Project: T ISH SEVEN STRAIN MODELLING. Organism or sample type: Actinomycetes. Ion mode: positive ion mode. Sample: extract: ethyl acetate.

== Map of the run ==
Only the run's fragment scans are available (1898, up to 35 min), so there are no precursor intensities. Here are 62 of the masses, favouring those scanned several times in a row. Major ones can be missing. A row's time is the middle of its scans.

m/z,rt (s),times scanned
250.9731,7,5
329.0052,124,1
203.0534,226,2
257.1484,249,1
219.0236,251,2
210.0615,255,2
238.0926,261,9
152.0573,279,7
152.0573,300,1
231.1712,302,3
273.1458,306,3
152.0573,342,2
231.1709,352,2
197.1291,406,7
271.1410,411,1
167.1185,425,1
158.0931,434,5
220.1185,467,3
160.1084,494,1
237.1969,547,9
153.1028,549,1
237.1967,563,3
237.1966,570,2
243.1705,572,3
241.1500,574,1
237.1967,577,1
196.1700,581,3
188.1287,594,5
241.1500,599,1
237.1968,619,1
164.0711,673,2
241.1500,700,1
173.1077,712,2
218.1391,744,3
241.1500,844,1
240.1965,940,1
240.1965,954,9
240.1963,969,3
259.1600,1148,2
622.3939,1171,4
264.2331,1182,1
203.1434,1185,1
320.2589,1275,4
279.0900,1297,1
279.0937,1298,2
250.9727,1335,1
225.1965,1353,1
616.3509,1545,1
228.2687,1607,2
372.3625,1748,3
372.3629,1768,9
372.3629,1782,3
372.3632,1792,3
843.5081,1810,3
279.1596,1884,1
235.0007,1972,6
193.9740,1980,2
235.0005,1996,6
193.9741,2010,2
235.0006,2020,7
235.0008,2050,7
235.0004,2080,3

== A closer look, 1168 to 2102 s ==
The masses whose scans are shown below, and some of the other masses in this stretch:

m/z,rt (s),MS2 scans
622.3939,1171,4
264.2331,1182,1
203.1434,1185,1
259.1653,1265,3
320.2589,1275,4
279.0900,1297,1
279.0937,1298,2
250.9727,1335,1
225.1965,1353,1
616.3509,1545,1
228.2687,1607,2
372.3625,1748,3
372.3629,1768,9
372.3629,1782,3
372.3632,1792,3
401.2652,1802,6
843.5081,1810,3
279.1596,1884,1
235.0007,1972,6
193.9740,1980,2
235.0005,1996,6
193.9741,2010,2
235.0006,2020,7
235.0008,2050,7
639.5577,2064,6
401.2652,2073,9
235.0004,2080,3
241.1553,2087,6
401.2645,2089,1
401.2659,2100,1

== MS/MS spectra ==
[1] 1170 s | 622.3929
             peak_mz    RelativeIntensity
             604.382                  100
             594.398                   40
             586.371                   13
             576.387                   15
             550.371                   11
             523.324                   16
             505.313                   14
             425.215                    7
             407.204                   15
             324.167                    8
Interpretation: Neutral losses: H2O to 604.382, CO to 594.398, 2 H2O to 586.371, CH2O2 to 576.387. Ranked ion formulas (unconfirmed): C34H56NO9+ 0.84. The first would be C34H55NO9 as [M+H]+. If C34H56NO9+: fragment formulas: 604.382 C34H54NO8+, 594.398 C33H56NO8+, 586.371 C34H52NO7+, 576.387 C33H54NO7+, 550.371 C31H52NO7+, 523.324 C29H47O8+, 505.313 C29H45O7+, 425.215 C22H33O8+, 407.204 C22H31O7+, 324.167 C13H26NO8+.

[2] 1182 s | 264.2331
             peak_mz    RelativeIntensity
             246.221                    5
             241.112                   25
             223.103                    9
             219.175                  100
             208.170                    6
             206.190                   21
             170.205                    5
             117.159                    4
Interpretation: C17H30NO+; most likely C17H29NO as [M+H]+. No structure assigned.
Peak formulas, by exact mass: 206.190: C14H24N+; 208.170: C13H22NO+; 219.175: C15H23O+; 246.221: C17H28N+
Ranked candidates for C17H29NO [M+H]+: CN(C)Cc1cc(C(C)(C)C)c(O)c(C(C)(C)C)c1 10%; something else 90%

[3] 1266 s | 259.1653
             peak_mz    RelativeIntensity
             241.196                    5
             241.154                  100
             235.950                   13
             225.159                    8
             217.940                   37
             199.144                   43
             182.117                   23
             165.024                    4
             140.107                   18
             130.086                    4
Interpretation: C12H23N2O4+; most likely C12H22N2O4 as [M+H]+. No structure assigned.
Peak formulas, by exact mass: 199.144: C10H19N2O2+; 241.154: C12H21N2O3+

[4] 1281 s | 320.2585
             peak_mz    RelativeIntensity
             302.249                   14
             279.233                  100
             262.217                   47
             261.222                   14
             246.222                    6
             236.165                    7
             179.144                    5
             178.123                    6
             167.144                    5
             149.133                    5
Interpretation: The ion is C20H34NO2+.
Peak formulas, by exact mass: 149.133: C11H17+; 167.144: C11H19O+; 178.123: C11H16NO+; 179.144: C12H19O+; 236.165: C14H22NO2+; 246.222: C17H28N+; 261.222: C18H29O+; 262.217: C17H28NO+; 279.233: C18H31O2+; 302.249: C20H32NO+

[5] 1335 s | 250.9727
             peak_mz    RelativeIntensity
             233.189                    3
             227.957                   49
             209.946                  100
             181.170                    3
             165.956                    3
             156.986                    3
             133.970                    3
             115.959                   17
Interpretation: Likely inorganic or metal-containing ion.

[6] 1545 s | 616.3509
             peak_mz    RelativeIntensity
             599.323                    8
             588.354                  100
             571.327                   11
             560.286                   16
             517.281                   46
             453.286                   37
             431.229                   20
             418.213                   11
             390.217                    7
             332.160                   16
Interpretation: Tentative composition C35H46N5O5+.
Peak formulas, by exact mass: 332.160: C17H22N3O4+; 390.217: C24H28N3O2+; 418.213: C25H28N3O3+; 517.281: C30H37N4O4+; 560.286: C31H38N5O5+; 571.327: C34H43N4O4+; 588.354: C34H46N5O4+; 599.323: C35H43N4O5+

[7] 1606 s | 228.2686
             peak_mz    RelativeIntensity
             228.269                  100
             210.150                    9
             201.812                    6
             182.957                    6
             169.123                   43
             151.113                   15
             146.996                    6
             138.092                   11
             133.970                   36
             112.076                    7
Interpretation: Unassigned.

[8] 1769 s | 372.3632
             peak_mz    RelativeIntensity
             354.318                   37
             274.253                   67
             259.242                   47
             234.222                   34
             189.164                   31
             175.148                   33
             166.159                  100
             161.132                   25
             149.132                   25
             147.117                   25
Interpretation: Ranked ion formulas (unconfirmed): C26H46N+ 0.78. If C26H46N+: assigned product ions: 274.253 C19H32N+, 259.242 C19H31+, 234.222 C16H28N+, 189.164 C14H21+, 175.148 C13H19+, 166.159 C11H20N+, 161.132 C12H17+, 149.132 C11H17+, 147.117 C11H15+.

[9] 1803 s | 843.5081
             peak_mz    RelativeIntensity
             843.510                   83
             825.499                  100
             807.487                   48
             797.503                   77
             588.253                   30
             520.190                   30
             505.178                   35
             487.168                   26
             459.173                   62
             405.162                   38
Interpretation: Neutral losses: H2O to 825.499, 2 H2O to 807.487, CH2O2 to 797.503.

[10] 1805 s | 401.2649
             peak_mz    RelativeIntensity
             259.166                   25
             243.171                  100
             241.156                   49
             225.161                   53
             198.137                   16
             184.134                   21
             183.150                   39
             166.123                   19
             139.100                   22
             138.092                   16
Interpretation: C20H37N2O6+; most likely C20H36N2O6 as [M+H]+. No structure assigned.
Peak formulas, by exact mass: 138.092: C8H12NO+; 166.123: C10H16NO+; 183.150: C10H19N2O+; 184.134: C10H18NO2+; 225.161: C12H21N2O2+; 241.156: C12H21N2O3+; 243.171: C12H23N2O3+

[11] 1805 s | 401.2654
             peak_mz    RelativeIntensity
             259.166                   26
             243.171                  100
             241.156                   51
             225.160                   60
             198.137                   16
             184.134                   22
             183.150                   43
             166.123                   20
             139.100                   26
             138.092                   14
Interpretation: C20H37N2O6+; most likely C20H36N2O6 as [M+H]+. No structure assigned.
Peak formulas, by exact mass: 138.092: C8H12NO+; 166.123: C10H16NO+; 183.150: C10H19N2O+; 184.134: C10H18NO2+; 225.160: C12H21N2O2+; 241.156: C12H21N2O3+; 243.171: C12H23N2O3+; 259.166: C12H23N2O4+

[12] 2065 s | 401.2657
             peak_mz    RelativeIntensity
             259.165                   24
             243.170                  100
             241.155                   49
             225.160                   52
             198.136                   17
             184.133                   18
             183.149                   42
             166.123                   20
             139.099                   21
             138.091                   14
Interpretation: C20H37N2O6+; most likely C20H36N2O6 as [M+H]+. No structure assigned.
Peak formulas, by exact mass: 138.091: C8H12NO+; 166.123: C10H16NO+; 183.149: C10H19N2O+; 184.133: C10H18NO2+; 225.160: C12H21N2O2+; 241.155: C12H21N2O3+; 243.170: C12H23N2O3+; 259.165: C12H23N2O4+

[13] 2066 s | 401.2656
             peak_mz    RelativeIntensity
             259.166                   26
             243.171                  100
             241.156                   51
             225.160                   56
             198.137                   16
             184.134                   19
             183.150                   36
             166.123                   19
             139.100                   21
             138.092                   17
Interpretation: C20H37N2O6+; most likely C20H36N2O6 as [M+H]+. No structure assigned.
Peak formulas, by exact mass: 138.092: C8H12NO+; 166.123: C10H16NO+; 183.150: C10H19N2O+; 184.134: C10H18NO2+; 225.160: C12H21N2O2+; 241.156: C12H21N2O3+; 243.171: C12H23N2O3+; 259.166: C12H23N2O4+

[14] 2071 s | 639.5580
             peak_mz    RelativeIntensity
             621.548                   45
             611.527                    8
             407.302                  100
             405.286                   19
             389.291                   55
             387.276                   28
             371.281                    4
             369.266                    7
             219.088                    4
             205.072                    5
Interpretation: Neutral losses: H2O to 621.548. Ranked ion formulas (unconfirmed): C40H71N4O2+ 0.21.

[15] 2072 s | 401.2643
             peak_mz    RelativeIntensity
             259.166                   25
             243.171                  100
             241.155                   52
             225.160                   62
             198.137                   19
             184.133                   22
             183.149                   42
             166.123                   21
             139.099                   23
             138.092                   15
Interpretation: C20H37N2O6+; most likely C20H36N2O6 as [M+H]+. No structure assigned.
Peak formulas, by exact mass: 138.092: C8H12NO+; 166.123: C10H16NO+; 183.149: C10H19N2O+; 184.133: C10H18NO2+; 225.160: C12H21N2O2+; 241.155: C12H21N2O3+; 243.171: C12H23N2O3+; 259.166: C12H23N2O4+

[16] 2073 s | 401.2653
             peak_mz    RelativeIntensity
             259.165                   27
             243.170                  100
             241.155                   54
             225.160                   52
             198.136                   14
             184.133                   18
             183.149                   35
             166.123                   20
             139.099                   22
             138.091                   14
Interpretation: C20H37N2O6+; most likely C20H36N2O6 as [M+H]+. No structure assigned.
Peak formulas, by exact mass: 138.091: C8H12NO+; 166.123: C10H16NO+; 183.149: C10H19N2O+; 184.133: C10H18NO2+; 225.160: C12H21N2O2+; 241.155: C12H21N2O3+; 243.170: C12H23N2O3+; 259.165: C12H23N2O4+

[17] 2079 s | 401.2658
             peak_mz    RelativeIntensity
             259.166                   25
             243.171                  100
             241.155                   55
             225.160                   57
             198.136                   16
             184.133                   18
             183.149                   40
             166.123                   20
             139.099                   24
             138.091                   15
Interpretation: C20H37N2O6+; most likely C20H36N2O6 as [M+H]+. No structure assigned.
Peak formulas, by exact mass: 138.091: C8H12NO+; 166.123: C10H16NO+; 183.149: C10H19N2O+; 184.133: C10H18NO2+; 225.160: C12H21N2O2+; 241.155: C12H21N2O3+; 243.171: C12H23N2O3+; 259.166: C12H23N2O4+

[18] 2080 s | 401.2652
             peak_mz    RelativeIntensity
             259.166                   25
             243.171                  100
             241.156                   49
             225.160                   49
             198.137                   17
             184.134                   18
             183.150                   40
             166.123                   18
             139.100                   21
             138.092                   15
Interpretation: C20H37N2O6+; most likely C20H36N2O6 as [M+H]+. No structure assigned.
Peak formulas, by exact mass: 138.092: C8H12NO+; 166.123: C10H16NO+; 183.150: C10H19N2O+; 184.134: C10H18NO2+; 225.160: C12H21N2O2+; 241.156: C12H21N2O3+; 243.171: C12H23N2O3+; 259.166: C12H23N2O4+

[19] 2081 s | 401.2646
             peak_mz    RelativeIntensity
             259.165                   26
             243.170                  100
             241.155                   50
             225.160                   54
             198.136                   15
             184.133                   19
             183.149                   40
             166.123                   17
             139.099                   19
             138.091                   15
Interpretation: C20H37N2O6+; most likely C20H36N2O6 as [M+H]+. No structure assigned.
Peak formulas, by exact mass: 138.091: C8H12NO+; 166.123: C10H16NO+; 183.149: C10H19N2O+; 184.133: C10H18NO2+; 225.160: C12H21N2O2+; 241.155: C12H21N2O3+; 243.170: C12H23N2O3+; 259.165: C12H23N2O4+

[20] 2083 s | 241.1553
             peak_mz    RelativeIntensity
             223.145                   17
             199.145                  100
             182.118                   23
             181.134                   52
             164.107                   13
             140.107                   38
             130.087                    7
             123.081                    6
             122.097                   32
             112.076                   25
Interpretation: C12H21N2O3+; most likely C12H20N2O3 as [M+H]+. No structure assigned.
Peak formulas, by exact mass: 112.076: C6H10NO+; 123.081: C8H11O+; 164.107: C10H14NO+; 199.145: C10H19N2O2+; 223.145: C12H19N2O2+

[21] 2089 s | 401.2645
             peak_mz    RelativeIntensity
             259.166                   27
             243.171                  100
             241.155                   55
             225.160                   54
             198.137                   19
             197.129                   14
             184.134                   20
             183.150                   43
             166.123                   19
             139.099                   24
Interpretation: C20H37N2O6+; most likely C20H36N2O6 as [M+H]+. No structure assigned.
Peak formulas, by exact mass: 166.123: C10H16NO+; 183.150: C10H19N2O+; 184.134: C10H18NO2+; 197.129: C10H17N2O2+; 225.160: C12H21N2O2+; 241.155: C12H21N2O3+; 243.171: C12H23N2O3+; 259.166: C12H23N2O4+

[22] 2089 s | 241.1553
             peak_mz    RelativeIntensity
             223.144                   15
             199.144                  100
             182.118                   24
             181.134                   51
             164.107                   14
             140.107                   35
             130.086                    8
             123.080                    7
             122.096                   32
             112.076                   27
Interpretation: C12H21N2O3+; most likely C12H20N2O3 as [M+H]+. No structure assigned.
Peak formulas, by exact mass: 112.076: C6H10NO+; 123.080: C8H11O+; 164.107: C10H14NO+; 199.144: C10H19N2O2+; 223.144: C12H19N2O2+

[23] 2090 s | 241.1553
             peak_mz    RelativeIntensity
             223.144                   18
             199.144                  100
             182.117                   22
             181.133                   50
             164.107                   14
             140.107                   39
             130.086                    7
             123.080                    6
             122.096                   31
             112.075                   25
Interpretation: C12H21N2O3+; most likely C12H20N2O3 as [M+H]+. No structure assigned.
Peak formulas, by exact mass: 112.075: C6H10NO+; 123.080: C8H11O+; 164.107: C10H14NO+; 199.144: C10H19N2O2+; 223.144: C12H19N2O2+

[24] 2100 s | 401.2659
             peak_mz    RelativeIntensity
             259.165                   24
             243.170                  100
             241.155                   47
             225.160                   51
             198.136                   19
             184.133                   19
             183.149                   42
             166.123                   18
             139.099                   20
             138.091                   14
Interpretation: C20H37N2O6+; most likely C20H36N2O6 as [M+H]+. No structure assigned.
Peak formulas, by exact mass: 138.091: C8H12NO+; 166.123: C10H16NO+; 183.149: C10H19N2O+; 184.133: C10H18NO2+; 225.160: C12H21N2O2+; 241.155: C12H21N2O3+; 243.170: C12H23N2O3+; 259.165: C12H23N2O4+

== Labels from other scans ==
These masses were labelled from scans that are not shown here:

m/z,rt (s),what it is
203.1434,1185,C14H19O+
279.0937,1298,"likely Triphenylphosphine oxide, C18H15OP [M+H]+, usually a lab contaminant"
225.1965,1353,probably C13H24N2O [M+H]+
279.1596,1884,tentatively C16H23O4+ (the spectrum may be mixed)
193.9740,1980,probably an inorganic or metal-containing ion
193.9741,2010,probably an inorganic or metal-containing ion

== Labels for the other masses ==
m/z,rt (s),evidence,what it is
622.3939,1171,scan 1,unknown
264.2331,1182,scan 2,probably C17H29NO [M+H]+
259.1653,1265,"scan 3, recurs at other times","probably C12H22N2O4 [M+H]+ (perhaps background, or a peak's tail)"
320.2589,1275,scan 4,C20H34NO2+
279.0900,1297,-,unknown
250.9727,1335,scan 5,probably an inorganic or metal-containing ion
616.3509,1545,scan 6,tentatively C35H46N5O5+
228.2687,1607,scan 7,unknown
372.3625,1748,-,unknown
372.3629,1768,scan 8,unknown
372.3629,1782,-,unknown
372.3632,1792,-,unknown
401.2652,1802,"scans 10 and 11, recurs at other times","probably C20H36N2O6 [M+H]+ (perhaps background, or a peak's tail)"
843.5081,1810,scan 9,unknown
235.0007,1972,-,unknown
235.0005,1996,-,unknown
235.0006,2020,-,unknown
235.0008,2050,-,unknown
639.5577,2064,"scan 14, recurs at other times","unknown (perhaps background, or a peak's tail)"
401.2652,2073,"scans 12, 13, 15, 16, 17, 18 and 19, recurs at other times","probably C20H36N2O6 [M+H]+ (perhaps background, or a peak's tail)"
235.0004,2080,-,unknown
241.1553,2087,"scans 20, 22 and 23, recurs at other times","probably C12H20N2O3 [M+H]+ (perhaps background, or a peak's tail)"
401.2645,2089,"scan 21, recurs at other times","probably C20H36N2O6 [M+H]+ (perhaps background, or a peak's tail)"
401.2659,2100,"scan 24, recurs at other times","probably C20H36N2O6 [M+H]+ (perhaps background, or a peak's tail)"